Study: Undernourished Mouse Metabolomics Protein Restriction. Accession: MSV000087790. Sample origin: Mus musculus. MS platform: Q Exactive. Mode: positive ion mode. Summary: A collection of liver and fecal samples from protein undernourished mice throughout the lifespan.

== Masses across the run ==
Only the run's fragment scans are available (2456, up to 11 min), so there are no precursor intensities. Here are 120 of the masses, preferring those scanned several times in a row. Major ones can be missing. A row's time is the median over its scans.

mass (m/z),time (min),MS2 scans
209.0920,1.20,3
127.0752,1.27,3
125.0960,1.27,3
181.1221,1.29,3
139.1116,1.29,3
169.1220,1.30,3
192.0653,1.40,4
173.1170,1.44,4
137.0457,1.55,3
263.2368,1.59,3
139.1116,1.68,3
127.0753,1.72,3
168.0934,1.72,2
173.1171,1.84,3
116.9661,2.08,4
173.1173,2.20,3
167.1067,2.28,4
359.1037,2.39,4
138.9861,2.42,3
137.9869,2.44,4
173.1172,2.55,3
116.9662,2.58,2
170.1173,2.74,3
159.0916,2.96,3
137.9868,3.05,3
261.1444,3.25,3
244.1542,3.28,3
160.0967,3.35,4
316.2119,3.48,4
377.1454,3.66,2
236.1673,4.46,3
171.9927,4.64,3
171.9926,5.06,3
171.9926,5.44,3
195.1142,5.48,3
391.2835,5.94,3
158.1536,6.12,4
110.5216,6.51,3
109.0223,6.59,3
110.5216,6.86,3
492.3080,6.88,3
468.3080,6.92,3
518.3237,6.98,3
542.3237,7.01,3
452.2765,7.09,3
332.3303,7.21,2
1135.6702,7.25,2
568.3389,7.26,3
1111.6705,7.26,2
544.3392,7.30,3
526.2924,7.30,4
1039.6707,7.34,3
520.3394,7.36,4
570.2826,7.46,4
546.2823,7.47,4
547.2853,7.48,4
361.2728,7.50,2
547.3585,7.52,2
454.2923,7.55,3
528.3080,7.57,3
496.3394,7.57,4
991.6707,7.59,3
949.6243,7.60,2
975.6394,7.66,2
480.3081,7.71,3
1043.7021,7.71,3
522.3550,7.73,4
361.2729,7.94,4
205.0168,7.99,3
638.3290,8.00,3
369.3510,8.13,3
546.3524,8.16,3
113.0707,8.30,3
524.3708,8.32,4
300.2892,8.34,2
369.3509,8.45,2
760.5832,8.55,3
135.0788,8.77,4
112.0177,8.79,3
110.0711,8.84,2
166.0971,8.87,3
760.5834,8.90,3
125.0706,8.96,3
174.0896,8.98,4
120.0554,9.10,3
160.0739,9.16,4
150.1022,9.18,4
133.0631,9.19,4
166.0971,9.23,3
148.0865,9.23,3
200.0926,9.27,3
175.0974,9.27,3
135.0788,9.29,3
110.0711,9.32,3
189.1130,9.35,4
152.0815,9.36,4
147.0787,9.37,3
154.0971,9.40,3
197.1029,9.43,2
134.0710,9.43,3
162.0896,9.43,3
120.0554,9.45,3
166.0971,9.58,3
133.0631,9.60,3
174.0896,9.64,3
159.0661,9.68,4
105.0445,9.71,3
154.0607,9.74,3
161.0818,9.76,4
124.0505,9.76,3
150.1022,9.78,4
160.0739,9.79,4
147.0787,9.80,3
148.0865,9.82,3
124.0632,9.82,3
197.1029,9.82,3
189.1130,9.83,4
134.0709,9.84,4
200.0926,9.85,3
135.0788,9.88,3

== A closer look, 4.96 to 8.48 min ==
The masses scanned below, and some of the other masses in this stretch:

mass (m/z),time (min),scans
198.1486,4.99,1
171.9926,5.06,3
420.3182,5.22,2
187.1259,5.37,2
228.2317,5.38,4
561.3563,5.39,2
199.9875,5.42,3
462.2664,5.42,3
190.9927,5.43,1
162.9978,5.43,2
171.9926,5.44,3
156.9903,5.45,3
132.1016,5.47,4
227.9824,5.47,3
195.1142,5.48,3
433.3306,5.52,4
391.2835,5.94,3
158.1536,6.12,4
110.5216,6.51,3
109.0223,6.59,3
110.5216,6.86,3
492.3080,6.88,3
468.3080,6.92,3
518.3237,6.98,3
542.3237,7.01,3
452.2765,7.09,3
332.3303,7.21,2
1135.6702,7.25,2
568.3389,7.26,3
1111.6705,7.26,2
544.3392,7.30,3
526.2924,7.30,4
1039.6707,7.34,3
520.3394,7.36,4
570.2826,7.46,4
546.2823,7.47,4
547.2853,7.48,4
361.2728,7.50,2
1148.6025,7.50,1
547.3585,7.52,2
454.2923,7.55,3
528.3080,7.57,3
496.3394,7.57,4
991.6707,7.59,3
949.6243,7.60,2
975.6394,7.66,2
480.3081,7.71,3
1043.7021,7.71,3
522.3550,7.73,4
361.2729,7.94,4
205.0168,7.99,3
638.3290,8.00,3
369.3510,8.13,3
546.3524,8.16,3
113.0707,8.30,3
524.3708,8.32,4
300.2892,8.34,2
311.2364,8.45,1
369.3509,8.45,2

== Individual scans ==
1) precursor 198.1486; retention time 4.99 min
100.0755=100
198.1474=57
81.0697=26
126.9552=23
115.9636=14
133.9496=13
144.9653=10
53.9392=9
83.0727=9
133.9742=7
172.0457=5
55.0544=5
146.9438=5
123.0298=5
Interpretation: Best ion formula, uncertain: C11H20NO2+. Another ion of the same compound would help confirm this.
Peak formulas, by exact mass: 198.1474 C11H20NO2+ (precursor); 81.0697 C6H9+; 55.0544 C4H7+

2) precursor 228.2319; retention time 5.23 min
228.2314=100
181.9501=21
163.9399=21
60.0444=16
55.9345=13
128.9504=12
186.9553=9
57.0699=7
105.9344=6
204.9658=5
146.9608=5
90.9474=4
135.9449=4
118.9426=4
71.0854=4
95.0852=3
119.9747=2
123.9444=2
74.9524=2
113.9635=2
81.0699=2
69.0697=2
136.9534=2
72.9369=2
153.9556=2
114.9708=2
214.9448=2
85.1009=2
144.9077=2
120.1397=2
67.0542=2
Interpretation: Composition C14H30NO+; not identified further.

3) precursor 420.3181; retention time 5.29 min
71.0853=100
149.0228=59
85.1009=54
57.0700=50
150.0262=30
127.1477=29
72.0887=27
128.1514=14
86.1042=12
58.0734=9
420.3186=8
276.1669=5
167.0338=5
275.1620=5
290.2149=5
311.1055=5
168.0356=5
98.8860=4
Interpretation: By mass alone: 127.1477 C9H19+, 85.1009 C6H13+, 71.0853 C5H11+, 57.0700 C4H9+.

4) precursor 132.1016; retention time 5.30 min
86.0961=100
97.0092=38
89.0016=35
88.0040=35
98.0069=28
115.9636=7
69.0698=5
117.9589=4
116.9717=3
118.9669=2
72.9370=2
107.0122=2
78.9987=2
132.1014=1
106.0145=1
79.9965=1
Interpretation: Ion C6H14NO2+, likely [M+H]+ of C6H13NO2; structure open. Much of the strong signal is not assigned to this ion.

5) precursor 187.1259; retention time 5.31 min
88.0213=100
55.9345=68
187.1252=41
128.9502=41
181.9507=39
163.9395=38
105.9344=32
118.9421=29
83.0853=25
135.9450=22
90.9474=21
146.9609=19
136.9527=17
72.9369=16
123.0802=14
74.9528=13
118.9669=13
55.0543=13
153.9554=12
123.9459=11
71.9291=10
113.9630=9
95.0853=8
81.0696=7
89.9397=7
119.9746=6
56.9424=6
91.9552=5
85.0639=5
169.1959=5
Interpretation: Composition C9H19N2S+; not identified further. This scan alone may not settle the call. Much of the strong signal is not assigned to this ion.

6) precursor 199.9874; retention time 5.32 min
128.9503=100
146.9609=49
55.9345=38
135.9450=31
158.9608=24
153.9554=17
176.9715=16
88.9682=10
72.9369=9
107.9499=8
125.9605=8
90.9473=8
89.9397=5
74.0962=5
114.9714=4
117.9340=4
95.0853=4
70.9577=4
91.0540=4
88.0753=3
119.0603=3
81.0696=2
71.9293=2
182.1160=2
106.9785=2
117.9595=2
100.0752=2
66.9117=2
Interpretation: Likely inorganic or metal-containing ion.

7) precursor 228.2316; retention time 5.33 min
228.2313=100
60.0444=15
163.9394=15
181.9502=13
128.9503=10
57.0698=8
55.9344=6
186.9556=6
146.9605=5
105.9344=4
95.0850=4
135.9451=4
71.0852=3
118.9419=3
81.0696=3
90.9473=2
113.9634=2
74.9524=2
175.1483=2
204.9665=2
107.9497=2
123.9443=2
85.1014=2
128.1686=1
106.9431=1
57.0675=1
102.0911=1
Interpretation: Tentatively N-dodecylacetamide, CCCCCCCCCCCCNC(C)=O or a related isomer (C14H29NO, [M+H]+).

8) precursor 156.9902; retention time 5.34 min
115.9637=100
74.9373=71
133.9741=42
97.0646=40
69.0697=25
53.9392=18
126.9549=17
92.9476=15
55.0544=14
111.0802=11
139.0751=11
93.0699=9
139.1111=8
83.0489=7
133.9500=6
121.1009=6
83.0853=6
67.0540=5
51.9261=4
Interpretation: Likely inorganic or metal-containing ion.

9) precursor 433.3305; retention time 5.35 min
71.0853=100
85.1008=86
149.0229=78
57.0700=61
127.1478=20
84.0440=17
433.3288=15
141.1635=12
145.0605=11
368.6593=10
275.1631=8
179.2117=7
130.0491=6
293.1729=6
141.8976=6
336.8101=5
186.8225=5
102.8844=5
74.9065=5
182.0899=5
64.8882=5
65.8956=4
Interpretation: Ion C27H45O4+, likely [M+H]+ of C27H44O4; structure open.
Peak formulas, by exact mass: 433.3288 C27H45O4+ (precursor); 293.1729 C17H25O4+; 275.1631 C17H23O3+; 149.0229 C8H5O3+; 141.1635 C10H21+; 127.1478 C9H19+; 85.1008 C6H13+; 71.0853 C5H11+; 57.0700 C4H9+
Candidates for C27H44O4 [M+H]+, with the chance of each: 0.14 CC(C)CCCCCCCOC(=O)c1ccccc1C(=O)OCCCCCCC(C)C; 0.09 2-O-decyl 1-O-nonyl benzene-1,2-dicarboxylate, CCCCCCCCCCOC(=O)c1ccccc1C(=O)OCCCCCCCCC; 0.77 none of these

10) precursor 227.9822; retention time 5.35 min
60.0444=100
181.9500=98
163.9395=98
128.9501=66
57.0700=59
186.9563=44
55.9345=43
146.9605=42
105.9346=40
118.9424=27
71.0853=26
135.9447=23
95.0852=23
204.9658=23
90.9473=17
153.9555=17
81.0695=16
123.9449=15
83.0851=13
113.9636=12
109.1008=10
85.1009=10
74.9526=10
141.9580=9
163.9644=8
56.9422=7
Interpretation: Likely inorganic or metal-containing ion.

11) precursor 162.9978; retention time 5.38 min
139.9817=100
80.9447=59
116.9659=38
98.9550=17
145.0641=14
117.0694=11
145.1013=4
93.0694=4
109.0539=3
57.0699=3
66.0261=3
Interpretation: Likely inorganic or metal-containing ion.

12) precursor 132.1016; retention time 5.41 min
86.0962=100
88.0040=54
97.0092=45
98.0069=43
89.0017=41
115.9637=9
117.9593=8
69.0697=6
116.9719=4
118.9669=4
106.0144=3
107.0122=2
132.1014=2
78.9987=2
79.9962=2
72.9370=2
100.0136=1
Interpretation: Ion C6H14NO2+, likely [M+H]+ of C6H13NO2; structure open. Much of the strong signal is not assigned to this ion.

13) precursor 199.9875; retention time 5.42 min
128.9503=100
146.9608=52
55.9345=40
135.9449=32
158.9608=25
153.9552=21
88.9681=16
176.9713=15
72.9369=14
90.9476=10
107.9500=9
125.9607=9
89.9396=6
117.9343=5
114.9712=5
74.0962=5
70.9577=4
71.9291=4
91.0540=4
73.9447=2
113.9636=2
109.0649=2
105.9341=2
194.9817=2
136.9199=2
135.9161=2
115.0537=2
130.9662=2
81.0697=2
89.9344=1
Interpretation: Likely inorganic or metal-containing ion.

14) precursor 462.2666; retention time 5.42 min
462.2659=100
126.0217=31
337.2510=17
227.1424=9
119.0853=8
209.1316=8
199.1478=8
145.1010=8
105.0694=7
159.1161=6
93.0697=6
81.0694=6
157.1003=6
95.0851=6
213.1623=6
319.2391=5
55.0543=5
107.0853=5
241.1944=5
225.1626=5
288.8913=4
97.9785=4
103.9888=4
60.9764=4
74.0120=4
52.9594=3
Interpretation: Best ion formula, uncertain: C26H40NO4S+.
Peak formulas, by exact mass: 462.2659 C26H40NO4S+ (precursor); 337.2510 C24H33O+; 241.1944 C18H25+; 227.1424 C16H19O+; 225.1626 C17H21+; 213.1623 C16H21+; 209.1316 C16H17+; 199.1478 C15H19+; 159.1161 C12H15+; 157.1003 C12H13+; 145.1010 C11H13+; 126.0217 C2H8NO3S+; 119.0853 C9H11+; 107.0853 C8H11+; 105.0694 C8H9+; 95.0851 C7H11+; 93.0697 C7H9+; 81.0694 C6H9+; 55.0543 C4H7+

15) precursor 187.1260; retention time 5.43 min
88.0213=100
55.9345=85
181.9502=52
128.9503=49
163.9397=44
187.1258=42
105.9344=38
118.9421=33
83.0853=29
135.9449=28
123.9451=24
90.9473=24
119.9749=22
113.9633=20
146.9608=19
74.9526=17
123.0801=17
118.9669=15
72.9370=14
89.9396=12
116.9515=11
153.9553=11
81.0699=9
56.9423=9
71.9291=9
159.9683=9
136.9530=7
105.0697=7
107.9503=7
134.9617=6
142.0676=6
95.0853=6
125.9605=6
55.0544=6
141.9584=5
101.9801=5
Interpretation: Composition C9H19N2S+; not identified further. This scan alone may not settle the call. Much of the strong signal is not assigned to this ion.

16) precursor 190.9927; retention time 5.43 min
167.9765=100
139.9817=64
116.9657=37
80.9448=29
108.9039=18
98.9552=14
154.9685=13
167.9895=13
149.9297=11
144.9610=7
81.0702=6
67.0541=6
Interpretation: Likely inorganic or metal-containing ion.

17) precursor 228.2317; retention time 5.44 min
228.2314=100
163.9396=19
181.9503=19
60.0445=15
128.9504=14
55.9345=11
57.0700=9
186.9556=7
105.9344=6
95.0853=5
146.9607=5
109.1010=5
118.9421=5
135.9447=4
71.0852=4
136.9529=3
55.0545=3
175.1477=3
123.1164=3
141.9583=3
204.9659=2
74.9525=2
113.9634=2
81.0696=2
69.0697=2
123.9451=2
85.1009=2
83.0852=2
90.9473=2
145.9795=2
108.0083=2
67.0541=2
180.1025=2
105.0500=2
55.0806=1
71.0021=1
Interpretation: Composition C14H30NO+; not identified further.

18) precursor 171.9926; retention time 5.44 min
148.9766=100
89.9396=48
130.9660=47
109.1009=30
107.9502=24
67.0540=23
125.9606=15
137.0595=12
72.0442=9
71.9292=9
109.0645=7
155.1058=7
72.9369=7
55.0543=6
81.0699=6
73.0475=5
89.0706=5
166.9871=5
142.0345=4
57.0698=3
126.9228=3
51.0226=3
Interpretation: Reads as iron adduct ion (FeC4H8N2O2+).

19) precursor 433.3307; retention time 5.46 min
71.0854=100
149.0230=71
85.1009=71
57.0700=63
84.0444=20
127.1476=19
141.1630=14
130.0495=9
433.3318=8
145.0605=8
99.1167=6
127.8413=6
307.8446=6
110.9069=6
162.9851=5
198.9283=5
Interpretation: Ion C27H45O4+, likely [M+H]+ of C27H44O4; structure open. Likely class: Benzene and substituted derivatives.
Peak formulas, by exact mass: 433.3318 C27H45O4+ (precursor); 149.0230 C8H5O3+; 141.1630 C10H21+; 127.1476 C9H19+; 99.1167 C7H15+; 85.1009 C6H13+; 71.0854 C5H11+; 57.0700 C4H9+
Candidates for C27H44O4 [M+H]+, with the chance of each: 0.14 CC(C)CCCCCCCOC(=O)c1ccccc1C(=O)OCCCCCCC(C)C; 0.09 2-O-decyl 1-O-nonyl benzene-1,2-dicarboxylate, CCCCCCCCCCOC(=O)c1ccccc1C(=O)OCCCCCCCCC; 0.77 none of these

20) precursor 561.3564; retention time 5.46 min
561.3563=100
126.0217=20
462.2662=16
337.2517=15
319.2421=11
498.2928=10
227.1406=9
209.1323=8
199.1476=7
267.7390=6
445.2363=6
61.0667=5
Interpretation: Best ion formula, uncertain: C28H53N2O7S+. This scan alone may not settle the call.
Peak formulas, by exact mass: 561.3563 C28H53N2O7S+ (precursor); 462.2662 C26H40NO4S+; 445.2363 C21H37N2O6S+; 337.2517 C16H37N2O3S+; 209.1323 C16H17+; 199.1476 C15H19+; 126.0217 C2H8NO3S+

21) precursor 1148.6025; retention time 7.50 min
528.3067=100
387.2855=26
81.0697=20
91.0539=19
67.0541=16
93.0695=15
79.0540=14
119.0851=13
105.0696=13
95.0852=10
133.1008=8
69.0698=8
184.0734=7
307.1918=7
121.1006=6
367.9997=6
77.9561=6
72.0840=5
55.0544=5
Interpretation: By mass alone: 133.1008 C10H13+, 121.1006 C9H13+, 119.0851 C9H11+, 105.0696 C8H9+, 95.0852 C7H11+, 93.0695 C7H9+, 91.0539 C7H7+, 81.0697 C6H9+, 79.0540 C6H7+, 69.0698 C5H9+, 67.0541 C5H7+.

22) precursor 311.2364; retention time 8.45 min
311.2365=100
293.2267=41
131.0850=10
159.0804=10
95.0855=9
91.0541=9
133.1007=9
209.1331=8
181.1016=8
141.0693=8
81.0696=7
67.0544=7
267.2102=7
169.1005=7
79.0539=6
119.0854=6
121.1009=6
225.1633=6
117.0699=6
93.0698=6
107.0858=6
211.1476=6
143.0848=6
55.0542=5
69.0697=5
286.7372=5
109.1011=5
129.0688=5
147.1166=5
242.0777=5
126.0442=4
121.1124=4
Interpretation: Composition C22H31O+; not identified further.
Peak formulas, by exact mass: 311.2365 C22H31O+ (precursor); 267.2102 C20H27+; 225.1633 C17H21+; 211.1476 C16H19+; 181.1016 C14H13+; 169.1005 C13H13+; 159.0804 C11H11O+; 147.1166 C11H15+; 143.0848 C11H11+; 141.0693 C11H9+; 133.1007 C10H13+; 131.0850 C10H11+; 129.0688 C10H9+; 121.1009 C9H13+; 119.0854 C9H11+; 117.0699 C9H9+; 109.1011 C8H13+; 107.0858 C8H11+; 95.0855 C7H11+; 93.0698 C7H9+; 91.0541 C7H7+; 81.0696 C6H9+; 79.0539 C6H7+; 69.0697 C5H9+; 67.0544 C5H7+; 55.0542 C4H7+

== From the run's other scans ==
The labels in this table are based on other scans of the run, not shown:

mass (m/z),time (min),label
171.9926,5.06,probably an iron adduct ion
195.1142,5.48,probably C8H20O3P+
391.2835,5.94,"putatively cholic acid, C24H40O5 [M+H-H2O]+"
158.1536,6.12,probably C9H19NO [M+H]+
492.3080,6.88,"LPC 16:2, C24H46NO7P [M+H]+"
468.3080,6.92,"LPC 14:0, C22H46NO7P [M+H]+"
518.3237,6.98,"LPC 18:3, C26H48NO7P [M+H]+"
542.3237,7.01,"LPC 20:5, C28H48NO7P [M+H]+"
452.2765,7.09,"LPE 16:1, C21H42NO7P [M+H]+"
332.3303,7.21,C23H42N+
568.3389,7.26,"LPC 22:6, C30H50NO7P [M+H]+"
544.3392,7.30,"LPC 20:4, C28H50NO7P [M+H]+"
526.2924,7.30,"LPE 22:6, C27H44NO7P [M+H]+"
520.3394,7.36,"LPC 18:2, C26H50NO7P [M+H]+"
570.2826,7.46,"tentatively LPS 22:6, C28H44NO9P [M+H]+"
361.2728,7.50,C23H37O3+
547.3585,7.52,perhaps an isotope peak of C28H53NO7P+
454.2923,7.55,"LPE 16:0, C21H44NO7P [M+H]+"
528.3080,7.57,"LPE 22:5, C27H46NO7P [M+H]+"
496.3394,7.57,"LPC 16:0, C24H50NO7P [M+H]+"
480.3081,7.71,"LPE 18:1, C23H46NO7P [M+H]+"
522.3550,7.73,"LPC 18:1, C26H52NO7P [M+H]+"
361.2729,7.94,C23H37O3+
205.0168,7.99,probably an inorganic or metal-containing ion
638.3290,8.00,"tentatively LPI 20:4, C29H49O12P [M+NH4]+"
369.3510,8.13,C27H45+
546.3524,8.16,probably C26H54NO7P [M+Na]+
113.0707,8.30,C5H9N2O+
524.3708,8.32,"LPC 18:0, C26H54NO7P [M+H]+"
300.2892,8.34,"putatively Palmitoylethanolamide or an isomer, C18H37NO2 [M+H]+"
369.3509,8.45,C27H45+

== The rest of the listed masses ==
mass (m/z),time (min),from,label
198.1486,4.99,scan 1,tentatively C11H20NO2+
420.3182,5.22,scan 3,not assigned
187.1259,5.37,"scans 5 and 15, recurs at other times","probably C9H19N2S+ (the spectrum may be mixed) (perhaps background, or a peak's tail)"
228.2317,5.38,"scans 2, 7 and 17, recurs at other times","tentatively N-dodecylacetamide or an isomer, C14H29NO [M+H]+, usually a lab contaminant (perhaps background, or a peak's tail)"
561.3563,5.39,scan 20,tentatively C28H53N2O7S+
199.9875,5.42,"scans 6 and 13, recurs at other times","probably an inorganic or metal-containing ion (perhaps background, or a peak's tail)"
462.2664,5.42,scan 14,tentatively C26H40NO4S+
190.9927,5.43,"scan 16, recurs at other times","probably an inorganic or metal-containing ion (perhaps background, or a peak's tail)"
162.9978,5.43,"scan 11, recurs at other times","probably an inorganic or metal-containing ion (perhaps background, or a peak's tail)"
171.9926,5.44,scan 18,probably an iron adduct ion
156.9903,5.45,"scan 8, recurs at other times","probably an inorganic or metal-containing ion (perhaps background, or a peak's tail)"
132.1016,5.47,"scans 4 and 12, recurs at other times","probably C6H13NO2 [M+H]+ (the spectrum may be mixed) (perhaps background, or a peak's tail)"
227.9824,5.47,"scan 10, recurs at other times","probably an inorganic or metal-containing ion (perhaps background, or a peak's tail)"
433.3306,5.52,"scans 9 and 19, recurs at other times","probably C27H44O4 [M+H]+ (perhaps background, or a peak's tail)"
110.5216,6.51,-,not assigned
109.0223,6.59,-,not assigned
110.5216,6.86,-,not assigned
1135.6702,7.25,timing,probably [2M+H]+ of the molecule that gives 568.3389 (LPC 22:6)
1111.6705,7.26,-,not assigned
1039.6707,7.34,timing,probably [2M+H]+ of the molecule that gives 520.3394 (LPC 18:2)
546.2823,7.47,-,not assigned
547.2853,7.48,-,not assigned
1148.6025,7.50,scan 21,not assigned
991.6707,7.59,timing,probably [2M+H]+ of the molecule that gives 496.3394 (LPC 16:0)
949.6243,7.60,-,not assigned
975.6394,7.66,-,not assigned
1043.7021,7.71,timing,probably [2M+H]+ of the molecule that gives 522.3550 (LPC 18:1)
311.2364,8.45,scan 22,C22H31O+

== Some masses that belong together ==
- At 7.26 min, 2 masses probably come from one molecule, LPC 22:6 (C30H50NO7P): 568.3389 [M+H]+ and 1135.6702 [2M+H]+.
- At 7.36 min, 2 masses probably come from one molecule, LPC 18:2 (C26H50NO7P): 520.3394 [M+H]+ and 1039.6707 [2M+H]+.
- At 7.57 min, 2 masses probably come from one molecule, LPC 16:0 (C24H50NO7P): 496.3394 [M+H]+ and 991.6707 [2M+H]+.
- At 7.73 min, 2 masses probably come from one molecule, LPC 18:1 (C26H52NO7P): 522.3550 [M+H]+ and 1043.7021 [2M+H]+.